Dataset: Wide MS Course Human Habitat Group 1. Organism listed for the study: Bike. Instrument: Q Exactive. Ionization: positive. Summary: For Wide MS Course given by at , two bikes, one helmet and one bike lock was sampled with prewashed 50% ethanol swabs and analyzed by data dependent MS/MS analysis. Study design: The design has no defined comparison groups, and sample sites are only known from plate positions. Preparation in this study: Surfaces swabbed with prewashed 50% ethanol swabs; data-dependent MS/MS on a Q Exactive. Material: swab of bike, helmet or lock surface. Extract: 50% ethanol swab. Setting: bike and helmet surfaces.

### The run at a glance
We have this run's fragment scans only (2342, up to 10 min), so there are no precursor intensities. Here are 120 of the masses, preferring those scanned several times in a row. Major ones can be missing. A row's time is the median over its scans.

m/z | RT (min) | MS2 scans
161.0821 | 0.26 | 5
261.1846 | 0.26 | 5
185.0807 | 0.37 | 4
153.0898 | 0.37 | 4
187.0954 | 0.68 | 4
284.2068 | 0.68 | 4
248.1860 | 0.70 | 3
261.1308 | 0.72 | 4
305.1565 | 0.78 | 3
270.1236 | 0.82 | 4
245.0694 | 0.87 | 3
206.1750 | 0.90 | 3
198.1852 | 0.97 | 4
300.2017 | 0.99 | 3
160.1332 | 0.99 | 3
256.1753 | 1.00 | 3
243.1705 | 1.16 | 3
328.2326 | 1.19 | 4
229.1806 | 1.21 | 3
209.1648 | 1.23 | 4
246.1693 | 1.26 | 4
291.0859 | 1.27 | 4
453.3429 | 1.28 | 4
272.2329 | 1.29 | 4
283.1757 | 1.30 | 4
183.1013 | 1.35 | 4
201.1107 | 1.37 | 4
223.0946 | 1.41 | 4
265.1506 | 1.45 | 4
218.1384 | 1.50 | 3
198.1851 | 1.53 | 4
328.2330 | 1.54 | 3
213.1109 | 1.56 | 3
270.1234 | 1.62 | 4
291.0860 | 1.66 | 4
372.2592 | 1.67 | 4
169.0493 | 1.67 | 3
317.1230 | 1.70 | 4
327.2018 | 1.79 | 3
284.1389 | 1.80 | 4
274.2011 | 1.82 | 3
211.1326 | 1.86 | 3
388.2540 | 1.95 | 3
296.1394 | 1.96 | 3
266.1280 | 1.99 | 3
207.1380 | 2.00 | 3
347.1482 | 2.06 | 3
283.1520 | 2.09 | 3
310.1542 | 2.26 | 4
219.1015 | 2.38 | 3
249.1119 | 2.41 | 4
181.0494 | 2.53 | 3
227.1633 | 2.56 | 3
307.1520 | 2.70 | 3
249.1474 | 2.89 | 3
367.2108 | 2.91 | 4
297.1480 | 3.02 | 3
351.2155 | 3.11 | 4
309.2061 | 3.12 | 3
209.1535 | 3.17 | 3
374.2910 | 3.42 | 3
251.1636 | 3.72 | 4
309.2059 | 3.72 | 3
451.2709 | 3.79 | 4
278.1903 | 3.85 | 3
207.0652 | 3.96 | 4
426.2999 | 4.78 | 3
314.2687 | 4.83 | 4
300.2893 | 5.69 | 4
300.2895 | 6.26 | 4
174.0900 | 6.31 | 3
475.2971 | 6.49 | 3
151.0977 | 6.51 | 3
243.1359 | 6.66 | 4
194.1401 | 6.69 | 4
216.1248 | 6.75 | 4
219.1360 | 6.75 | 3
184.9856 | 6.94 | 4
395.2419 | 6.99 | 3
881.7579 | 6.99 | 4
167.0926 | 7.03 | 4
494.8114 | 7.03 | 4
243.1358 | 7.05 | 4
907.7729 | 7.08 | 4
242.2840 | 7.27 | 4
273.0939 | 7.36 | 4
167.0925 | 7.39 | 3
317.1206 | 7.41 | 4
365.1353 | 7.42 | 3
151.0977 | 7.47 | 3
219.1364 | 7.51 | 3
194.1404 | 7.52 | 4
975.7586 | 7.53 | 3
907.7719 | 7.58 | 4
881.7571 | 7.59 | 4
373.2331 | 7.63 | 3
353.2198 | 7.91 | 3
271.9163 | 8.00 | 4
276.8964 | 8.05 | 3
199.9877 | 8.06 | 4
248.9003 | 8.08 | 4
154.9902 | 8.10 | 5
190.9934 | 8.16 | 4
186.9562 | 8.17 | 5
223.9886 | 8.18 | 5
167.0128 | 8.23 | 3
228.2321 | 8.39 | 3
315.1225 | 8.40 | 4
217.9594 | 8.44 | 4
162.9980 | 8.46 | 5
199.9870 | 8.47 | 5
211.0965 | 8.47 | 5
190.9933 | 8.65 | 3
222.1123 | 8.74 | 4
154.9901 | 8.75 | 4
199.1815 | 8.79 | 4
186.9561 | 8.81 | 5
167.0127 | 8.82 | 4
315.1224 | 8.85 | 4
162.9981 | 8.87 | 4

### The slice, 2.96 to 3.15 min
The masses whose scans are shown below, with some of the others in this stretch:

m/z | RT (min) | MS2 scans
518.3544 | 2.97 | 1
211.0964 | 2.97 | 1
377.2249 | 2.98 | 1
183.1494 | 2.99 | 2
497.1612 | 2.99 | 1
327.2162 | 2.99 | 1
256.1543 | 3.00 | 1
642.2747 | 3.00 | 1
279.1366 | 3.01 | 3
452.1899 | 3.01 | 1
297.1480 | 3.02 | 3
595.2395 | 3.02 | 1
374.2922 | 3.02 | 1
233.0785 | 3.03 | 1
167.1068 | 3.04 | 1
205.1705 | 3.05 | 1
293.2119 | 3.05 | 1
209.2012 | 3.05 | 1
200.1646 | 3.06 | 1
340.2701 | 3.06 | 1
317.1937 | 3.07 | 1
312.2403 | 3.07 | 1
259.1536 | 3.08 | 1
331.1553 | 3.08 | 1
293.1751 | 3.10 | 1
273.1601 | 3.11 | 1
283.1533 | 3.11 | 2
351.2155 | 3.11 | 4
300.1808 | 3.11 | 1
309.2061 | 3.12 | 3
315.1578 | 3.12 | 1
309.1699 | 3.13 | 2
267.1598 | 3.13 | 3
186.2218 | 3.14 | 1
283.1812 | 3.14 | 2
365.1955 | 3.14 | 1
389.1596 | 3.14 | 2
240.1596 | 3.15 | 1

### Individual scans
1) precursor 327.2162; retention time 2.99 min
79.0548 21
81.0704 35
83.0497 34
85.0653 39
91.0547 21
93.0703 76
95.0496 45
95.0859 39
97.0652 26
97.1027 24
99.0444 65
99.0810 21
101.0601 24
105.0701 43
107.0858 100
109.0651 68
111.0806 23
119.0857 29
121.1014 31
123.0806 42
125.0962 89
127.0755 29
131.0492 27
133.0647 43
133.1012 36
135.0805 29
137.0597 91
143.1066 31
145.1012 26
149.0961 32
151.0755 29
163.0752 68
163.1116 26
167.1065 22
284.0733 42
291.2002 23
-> Ion C18H31O5+, likely [M+H]+ of C18H30O5; structure open.
Fragment ions:
  79.0548 = C6H7+
  81.0704 = C6H9+
  83.0497 = C5H7O+
  85.0653 = C5H9O+
  91.0547 = C7H7+
  93.0703 = C7H9+
  95.0496 = C6H7O+
  95.0859 = C7H11+
  97.0652 = C6H9O+
  99.0444 = C5H7O2+
  99.0810 = C6H11O+
  101.0601 = C5H9O2+
  105.0701 = C8H9+
  107.0858 = C8H11+
  109.0651 = C7H9O+
  111.0806 = C7H11O+
  119.0857 = C9H11+
  123.0806 = C8H11O+
  125.0962 = C8H13O+
  127.0755 = C7H11O2+
  131.0492 = C9H7O+
  133.0647 = C9H9O+
  133.1012 = C10H13+
  135.0805 = C9H11O+
  137.0597 = C8H9O2+
  143.1066 = C8H15O2+
  145.1012 = C11H13+
  149.0961 = C10H13O+
  151.0755 = C9H11O2+
  163.0752 = C10H11O2+
  163.1116 = C11H15O+
  167.1065 = C10H15O2+

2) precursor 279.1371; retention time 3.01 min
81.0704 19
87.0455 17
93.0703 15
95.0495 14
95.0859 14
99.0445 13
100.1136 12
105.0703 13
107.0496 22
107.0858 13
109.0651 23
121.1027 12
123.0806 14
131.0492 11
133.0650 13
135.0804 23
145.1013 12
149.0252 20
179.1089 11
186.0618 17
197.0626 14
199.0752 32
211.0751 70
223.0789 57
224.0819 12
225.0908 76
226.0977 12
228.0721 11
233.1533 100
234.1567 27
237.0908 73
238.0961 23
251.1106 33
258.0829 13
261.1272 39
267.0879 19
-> Mass differences fit H2O to 261.1272, C3H6 to 237.0908, C5H8 to 211.0751. Fragments with one fitting formula: 145.1013 C11H13+, 135.0804 C9H11O+, 123.0806 C8H11O+, 109.0651 C7H9O+, 107.0858 C8H11+, 107.0496 C7H7O+, 105.0703 C8H9+, 99.0445 C5H7O2+, 95.0859 C7H11+, 95.0495 C6H7O+, 93.0703 C7H9+, 81.0704 C6H9+.

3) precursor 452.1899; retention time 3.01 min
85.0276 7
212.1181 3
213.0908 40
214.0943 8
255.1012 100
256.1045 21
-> Unassigned.

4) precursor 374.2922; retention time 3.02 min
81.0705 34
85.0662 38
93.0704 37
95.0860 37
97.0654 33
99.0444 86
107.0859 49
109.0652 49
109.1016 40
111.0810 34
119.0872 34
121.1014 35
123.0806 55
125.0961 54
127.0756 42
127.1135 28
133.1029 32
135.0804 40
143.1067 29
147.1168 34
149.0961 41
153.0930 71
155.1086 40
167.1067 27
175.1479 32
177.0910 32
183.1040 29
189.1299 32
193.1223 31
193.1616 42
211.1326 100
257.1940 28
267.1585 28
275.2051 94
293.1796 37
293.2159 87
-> Fragments with one fitting formula: 149.0961 C10H13O+, 147.1168 C11H15+, 143.1067 C8H15O2+, 135.0804 C9H11O+, 127.0756 C7H11O2+, 125.0961 C8H13O+, 123.0806 C8H11O+, 111.0810 C7H11O+, 109.1016 C8H13+, 109.0652 C7H9O+, 107.0859 C8H11+, 99.0444 C5H7O2+, 97.0654 C6H9O+, 95.0860 C7H11+, 93.0704 C7H9+, 81.0705 C6H9+.

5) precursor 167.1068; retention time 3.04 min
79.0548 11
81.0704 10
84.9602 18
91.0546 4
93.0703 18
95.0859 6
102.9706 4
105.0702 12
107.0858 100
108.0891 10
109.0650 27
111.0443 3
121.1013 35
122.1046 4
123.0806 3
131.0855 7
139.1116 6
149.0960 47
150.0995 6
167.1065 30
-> Composition C10H15O2+; not identified further.
Fragment ions:
  79.0548 = C6H7+
  81.0704 = C6H9+
  91.0546 = C7H7+
  93.0703 = C7H9+
  95.0859 = C7H11+
  105.0702 = C8H9+
  107.0858 = C8H11+
  109.0650 = C7H9O+
  131.0855 = C10H11+
  139.1116 = C9H15O+
  149.0960 = C10H13O+
  167.1065 = C10H15O2+ precursor

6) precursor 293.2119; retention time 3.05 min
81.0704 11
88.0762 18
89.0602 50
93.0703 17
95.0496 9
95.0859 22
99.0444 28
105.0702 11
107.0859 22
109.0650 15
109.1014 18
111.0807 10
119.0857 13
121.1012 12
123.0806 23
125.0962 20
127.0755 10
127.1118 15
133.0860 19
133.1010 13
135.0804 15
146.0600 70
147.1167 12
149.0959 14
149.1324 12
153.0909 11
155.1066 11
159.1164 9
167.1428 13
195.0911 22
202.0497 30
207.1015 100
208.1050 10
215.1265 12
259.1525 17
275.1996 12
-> Tentative composition C18H29O3+. A better scan would help confirm this.
Fragment ions:
  81.0704 = C6H9+
  93.0703 = C7H9+
  95.0496 = C6H7O+
  95.0859 = C7H11+
  99.0444 = C5H7O2+
  105.0702 = C8H9+
  107.0859 = C8H11+
  109.0650 = C7H9O+
  109.1014 = C8H13+
  111.0807 = C7H11O+
  119.0857 = C9H11+
  123.0806 = C8H11O+
  125.0962 = C8H13O+
  127.0755 = C7H11O2+
  127.1118 = C8H15O+
  133.1010 = C10H13+
  135.0804 = C9H11O+
  147.1167 = C11H15+
  149.0959 = C10H13O+
  149.1324 = C11H17+
  153.0909 = C9H13O2+
  155.1066 = C9H15O2+
  159.1164 = C12H15+
  167.1428 = C11H19O+
  207.1015 = C12H15O3+
  275.1996 = C18H27O2+

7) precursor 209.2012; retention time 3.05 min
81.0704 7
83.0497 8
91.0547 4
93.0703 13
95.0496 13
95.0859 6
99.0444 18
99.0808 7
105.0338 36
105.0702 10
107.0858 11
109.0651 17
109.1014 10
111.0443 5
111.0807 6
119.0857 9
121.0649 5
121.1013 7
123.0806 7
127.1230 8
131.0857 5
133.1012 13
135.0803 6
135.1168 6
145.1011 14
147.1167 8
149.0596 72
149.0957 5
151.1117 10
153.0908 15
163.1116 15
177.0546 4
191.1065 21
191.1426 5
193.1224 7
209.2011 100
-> Tentative composition C13H25N2+. This spectrum alone may not be enough to confirm it. Much of the strong signal is not assigned to this ion.

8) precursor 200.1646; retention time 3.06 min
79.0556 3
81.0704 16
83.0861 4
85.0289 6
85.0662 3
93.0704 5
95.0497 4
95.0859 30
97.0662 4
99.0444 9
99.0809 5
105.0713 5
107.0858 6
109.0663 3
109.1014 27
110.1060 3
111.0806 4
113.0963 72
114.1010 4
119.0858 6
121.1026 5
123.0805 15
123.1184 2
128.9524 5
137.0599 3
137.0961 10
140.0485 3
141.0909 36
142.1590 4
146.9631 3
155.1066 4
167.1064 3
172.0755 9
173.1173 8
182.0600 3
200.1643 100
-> Ion C11H22NO2+, likely [M+NH4]+ of C11H18O2; structure open.
Fragment ions:
  81.0704 = C6H9+
  83.0861 = C6H11+
  85.0289 = C4H5O2+
  93.0704 = C7H9+
  95.0497 = C6H7O+
  95.0859 = C7H11+
  99.0444 = C5H7O2+
  99.0809 = C6H11O+
  107.0858 = C8H11+
  109.1014 = C8H13+
  111.0806 = C7H11O+
  113.0963 = C7H13O+
  119.0858 = C9H11+
  123.0805 = C8H11O+
  137.0961 = C9H13O+
  141.0909 = C8H13O2+
  155.1066 = C9H15O2+
  200.1643 = C11H22NO2+ precursor

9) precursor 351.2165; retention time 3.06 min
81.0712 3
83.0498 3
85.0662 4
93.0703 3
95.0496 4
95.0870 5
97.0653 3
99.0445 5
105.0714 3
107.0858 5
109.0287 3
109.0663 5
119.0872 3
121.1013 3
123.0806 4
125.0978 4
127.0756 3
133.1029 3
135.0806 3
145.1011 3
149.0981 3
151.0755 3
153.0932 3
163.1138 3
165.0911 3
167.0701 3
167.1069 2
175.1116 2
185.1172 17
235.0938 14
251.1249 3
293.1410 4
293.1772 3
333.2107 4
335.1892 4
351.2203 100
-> Fragments with one fitting formula: 145.1011 C11H13+, 135.0806 C9H11O+, 127.0756 C7H11O2+, 123.0806 C8H11O+, 109.0287 C6H5O2+, 107.0858 C8H11+, 99.0445 C5H7O2+, 97.0653 C6H9O+, 95.0496 C6H7O+, 93.0703 C7H9+, 83.0498 C5H7O+.

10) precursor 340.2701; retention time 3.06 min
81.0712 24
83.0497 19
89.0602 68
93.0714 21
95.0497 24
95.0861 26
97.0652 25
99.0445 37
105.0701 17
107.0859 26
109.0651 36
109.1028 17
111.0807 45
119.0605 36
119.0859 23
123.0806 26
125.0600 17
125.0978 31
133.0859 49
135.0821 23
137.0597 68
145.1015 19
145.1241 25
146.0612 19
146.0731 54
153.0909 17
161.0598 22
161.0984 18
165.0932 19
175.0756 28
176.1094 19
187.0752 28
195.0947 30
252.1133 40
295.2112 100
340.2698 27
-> Tentative composition C16H38NO6+. This spectrum alone may not be enough to confirm it.
Fragment ions:
  83.0497 = C5H7O+
  89.0602 = C4H9O2+
  95.0497 = C6H7O+
  95.0861 = C7H11+
  97.0652 = C6H9O+
  99.0445 = C5H7O2+
  105.0701 = C8H9+
  107.0859 = C8H11+
  109.0651 = C7H9O+
  111.0807 = C7H11O+
  119.0859 = C9H11+
  123.0806 = C8H11O+
  125.0600 = C7H9O2+
  133.0859 = C6H13O3+
  137.0597 = C8H9O2+
  145.1015 = C11H13+
  153.0909 = C9H13O2+
  295.2112 = C14H31O6+
  340.2698 = C16H38NO6+ precursor

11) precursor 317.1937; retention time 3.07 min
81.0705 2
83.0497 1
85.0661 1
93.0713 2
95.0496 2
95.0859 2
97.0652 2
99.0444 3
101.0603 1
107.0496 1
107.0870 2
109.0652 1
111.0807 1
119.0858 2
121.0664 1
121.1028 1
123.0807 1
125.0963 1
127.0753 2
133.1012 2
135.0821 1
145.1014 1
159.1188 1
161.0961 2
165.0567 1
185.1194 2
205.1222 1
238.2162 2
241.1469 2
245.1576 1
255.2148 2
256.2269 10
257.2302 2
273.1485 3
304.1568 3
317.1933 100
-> Tentative composition C14H30NaO6+. This ion alone may not settle the call.

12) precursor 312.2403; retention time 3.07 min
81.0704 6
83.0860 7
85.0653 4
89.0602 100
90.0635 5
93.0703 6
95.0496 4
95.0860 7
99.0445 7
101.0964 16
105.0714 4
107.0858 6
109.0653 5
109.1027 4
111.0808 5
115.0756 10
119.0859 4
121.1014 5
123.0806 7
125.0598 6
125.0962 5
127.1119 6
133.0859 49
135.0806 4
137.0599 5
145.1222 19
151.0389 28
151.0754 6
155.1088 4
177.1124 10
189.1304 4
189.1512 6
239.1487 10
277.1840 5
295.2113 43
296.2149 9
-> Fragments with one fitting formula: 111.0808 C7H11O+, 107.0858 C8H11+, 101.0964 C6H13O+, 99.0445 C5H7O2+, 95.0860 C7H11+, 93.0703 C7H9+, 89.0602 C4H9O2+, 83.0860 C6H11+, 81.0704 C6H9+.

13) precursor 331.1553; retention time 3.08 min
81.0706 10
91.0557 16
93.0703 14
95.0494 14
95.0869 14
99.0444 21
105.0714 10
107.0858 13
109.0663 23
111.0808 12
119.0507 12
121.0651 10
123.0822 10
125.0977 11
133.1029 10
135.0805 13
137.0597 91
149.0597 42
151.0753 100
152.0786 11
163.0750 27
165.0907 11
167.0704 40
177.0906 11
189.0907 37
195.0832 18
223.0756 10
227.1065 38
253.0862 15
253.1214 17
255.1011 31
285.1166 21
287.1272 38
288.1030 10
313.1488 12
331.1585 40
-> Ion C19H23O5+, likely [M+H]+ of C19H22O5; structure open.
Fragment ions:
  81.0706 = C6H9+
  93.0703 = C7H9+
  95.0494 = C6H7O+
  99.0444 = C5H7O2+
  107.0858 = C8H11+
  111.0808 = C7H11O+
  121.0651 = C8H9O+
  135.0805 = C9H11O+
  137.0597 = C8H9O2+
  149.0597 = C9H9O2+
  151.0753 = C9H11O2+
  163.0750 = C10H11O2+
  165.0907 = C10H13O2+
  167.0704 = C9H11O3+
  177.0906 = C11H13O2+
  189.0907 = C12H13O2+
  227.1065 = C15H15O2+
  253.0862 = C16H13O3+
  253.1214 = C17H17O2+
  255.1011 = C16H15O3+
  287.1272 = C17H19O4+

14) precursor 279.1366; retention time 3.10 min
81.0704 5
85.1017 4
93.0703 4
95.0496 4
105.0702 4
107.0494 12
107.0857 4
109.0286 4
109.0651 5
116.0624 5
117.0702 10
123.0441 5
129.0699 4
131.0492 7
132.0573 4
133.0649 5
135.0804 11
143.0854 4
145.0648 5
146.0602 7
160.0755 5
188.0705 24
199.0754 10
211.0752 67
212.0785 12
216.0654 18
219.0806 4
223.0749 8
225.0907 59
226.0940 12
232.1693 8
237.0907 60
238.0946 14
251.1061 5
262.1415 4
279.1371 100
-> Tentatively Oc1ccc2cc1Oc1ccc(cc1)CCC=CC=CC2 or a related isomer (C19H18O2, [M+H]+).
Fragment ions:
  81.0704 = C6H9+
  93.0703 = C7H9+
  95.0496 = C6H7O+
  105.0702 = C8H9+
  107.0494 = C7H7O+
  107.0857 = C8H11+
  109.0286 = C6H5O2+
  109.0651 = C7H9O+
  117.0702 = C9H9+
  123.0441 = C7H7O2+
  129.0699 = C10H9+
  131.0492 = C9H7O+
  133.0649 = C9H9O+
  135.0804 = C9H11O+
  143.0854 = C11H11+
  145.0648 = C10H9O+
  199.0754 = C13H11O2+
  211.0752 = C14H11O2+
  219.0806 = C16H11O+
  223.0749 = C15H11O2+
  225.0907 = C15H13O2+
  237.0907 = C16H13O2+
  251.1061 = C17H15O2+
  279.1371 = C19H19O2+ precursor
Candidates for C19H18O2 [M+H]+, with the chance of each:
  Oc1ccc2cc1Oc1ccc(cc1)CCC=CC=CC2, p=0.41
  Oc1ccc2cc1-c1cc(ccc1O)CCC=CC=CC2, p=0.03
  not listed, p=0.56

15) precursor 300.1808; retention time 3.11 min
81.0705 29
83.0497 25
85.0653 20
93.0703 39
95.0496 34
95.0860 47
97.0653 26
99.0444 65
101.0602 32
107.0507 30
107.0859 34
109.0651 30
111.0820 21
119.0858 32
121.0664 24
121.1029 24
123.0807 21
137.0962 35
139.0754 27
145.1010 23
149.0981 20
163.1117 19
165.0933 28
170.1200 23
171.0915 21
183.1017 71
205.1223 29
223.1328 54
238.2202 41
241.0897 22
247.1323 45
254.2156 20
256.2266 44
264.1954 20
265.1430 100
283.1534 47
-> Ion C15H26NO5+, likely [M+NH4]+ of C15H22O5; structure open.
Fragment ions:
  81.0705 = C6H9+
  83.0497 = C5H7O+
  85.0653 = C5H9O+
  93.0703 = C7H9+
  95.0496 = C6H7O+
  95.0860 = C7H11+
  97.0653 = C6H9O+
  99.0444 = C5H7O2+
  101.0602 = C5H9O2+
  107.0859 = C8H11+
  109.0651 = C7H9O+
  119.0858 = C9H11+
  123.0807 = C8H11O+
  137.0962 = C9H13O+
  139.0754 = C8H11O2+
  145.1010 = C11H13+
  163.1117 = C11H15O+
  183.1017 = C10H15O3+
  205.1223 = C13H17O2+
  223.1328 = C13H19O3+
  247.1323 = C15H19O3+
  265.1430 = C15H21O4+
  283.1534 = C15H23O5+

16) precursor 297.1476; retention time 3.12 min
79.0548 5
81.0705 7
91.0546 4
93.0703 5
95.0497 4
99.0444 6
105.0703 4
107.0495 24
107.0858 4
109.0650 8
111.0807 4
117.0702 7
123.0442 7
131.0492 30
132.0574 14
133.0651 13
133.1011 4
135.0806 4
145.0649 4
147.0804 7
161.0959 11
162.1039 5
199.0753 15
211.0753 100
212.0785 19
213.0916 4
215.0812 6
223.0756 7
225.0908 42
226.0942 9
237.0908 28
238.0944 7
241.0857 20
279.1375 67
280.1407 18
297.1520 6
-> Ion C19H21O3+, likely [M+H]+ of C19H20O3; structure open.
Fragment ions:
  79.0548 = C6H7+
  81.0705 = C6H9+
  91.0546 = C7H7+
  93.0703 = C7H9+
  95.0497 = C6H7O+
  99.0444 = C5H7O2+
  105.0703 = C8H9+
  107.0495 = C7H7O+
  107.0858 = C8H11+
  109.0650 = C7H9O+
  111.0807 = C7H11O+
  117.0702 = C9H9+
  123.0442 = C7H7O2+
  131.0492 = C9H7O+
  132.0574 = C9H8O+•
  133.0651 = C9H9O+
  133.1011 = C10H13+
  135.0806 = C9H11O+
  145.0649 = C10H9O+
  147.0804 = C10H11O+
  161.0959 = C11H13O+
  199.0753 = C13H11O2+
  211.0753 = C14H11O2+
  213.0916 = C14H13O2+
  223.0756 = C15H11O2+
  225.0908 = C15H13O2+
  237.0908 = C16H13O2+
  241.0857 = C15H13O3+
  279.1375 = C19H19O2+
  297.1520 = C19H21O3+ precursor
Candidates for C19H20O3 [M+H]+, with the chance of each:
  Acerogenin L, O=C1CCCCc2ccc(cc2)Oc2cc(ccc2O)CC1, p=0.06
  Oc1ccc2cc1Oc1ccc(cc1)CCC(O)CCC=C2 (in silico), p=0.04
  not listed, p=0.90

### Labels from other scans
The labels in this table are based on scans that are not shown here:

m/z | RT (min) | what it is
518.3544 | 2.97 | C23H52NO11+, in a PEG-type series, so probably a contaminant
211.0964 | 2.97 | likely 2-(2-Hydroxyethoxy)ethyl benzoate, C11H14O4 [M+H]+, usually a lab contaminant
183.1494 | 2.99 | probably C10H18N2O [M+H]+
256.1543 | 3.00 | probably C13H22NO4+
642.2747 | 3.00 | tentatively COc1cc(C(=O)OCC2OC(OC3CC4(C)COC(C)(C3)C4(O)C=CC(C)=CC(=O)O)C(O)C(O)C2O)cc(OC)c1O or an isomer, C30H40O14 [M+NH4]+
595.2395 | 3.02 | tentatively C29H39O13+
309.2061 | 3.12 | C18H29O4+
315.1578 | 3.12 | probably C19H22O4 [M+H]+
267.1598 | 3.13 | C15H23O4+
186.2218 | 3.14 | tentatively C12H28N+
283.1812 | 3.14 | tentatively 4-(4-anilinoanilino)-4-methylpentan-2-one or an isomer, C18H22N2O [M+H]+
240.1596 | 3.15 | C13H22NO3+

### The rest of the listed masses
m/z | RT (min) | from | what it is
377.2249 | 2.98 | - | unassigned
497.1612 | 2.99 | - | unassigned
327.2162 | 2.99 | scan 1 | probably C18H30O5 [M+H]+
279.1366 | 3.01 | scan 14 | tentatively Oc1ccc2cc1Oc1ccc(cc1)CCC=CC=CC2 or an isomer, C19H18O2 [M+H]+
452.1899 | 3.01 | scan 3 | unassigned
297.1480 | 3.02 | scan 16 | probably C19H20O3 [M+H]+
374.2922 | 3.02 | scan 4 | unassigned
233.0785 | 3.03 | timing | probably [M+Na]+ of the molecule that gives 211.0964 (likely 2-(2-Hydroxyethoxy)ethyl benzoate), usually a lab contaminant
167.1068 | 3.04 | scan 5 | C10H15O2+
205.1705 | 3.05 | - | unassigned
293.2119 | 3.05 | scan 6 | tentatively C18H29O3+
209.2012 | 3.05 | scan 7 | tentatively C13H25N2+ (the spectrum may be mixed)
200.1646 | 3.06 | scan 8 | probably C11H18O2 [M+NH4]+
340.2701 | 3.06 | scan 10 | tentatively C16H38NO6+
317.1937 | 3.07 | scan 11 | tentatively C14H30NaO6+
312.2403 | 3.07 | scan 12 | unassigned
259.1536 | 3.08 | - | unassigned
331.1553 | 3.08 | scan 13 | probably C19H22O5 [M+H]+
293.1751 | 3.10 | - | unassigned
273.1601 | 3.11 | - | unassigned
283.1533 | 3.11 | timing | probably [M+H]+ of the molecule that gives 300.1808 (C15H22O5)
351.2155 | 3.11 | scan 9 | unassigned
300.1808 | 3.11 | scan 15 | probably C15H22O5 [M+NH4]+
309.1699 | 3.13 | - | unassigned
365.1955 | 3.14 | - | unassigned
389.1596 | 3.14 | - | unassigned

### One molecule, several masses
- At 2.97 min, 2 masses probably come from one molecule, likely 2-(2-Hydroxyethoxy)ethyl benzoate (C11H14O4), usually a lab contaminant: 211.0964 [M+H]+ and 233.0785 [M+Na]+.
- At 3.11 min, 2 masses probably come from one molecule, C15H22O5: 300.1808 [M+NH4]+ and 283.1533 [M+H]+.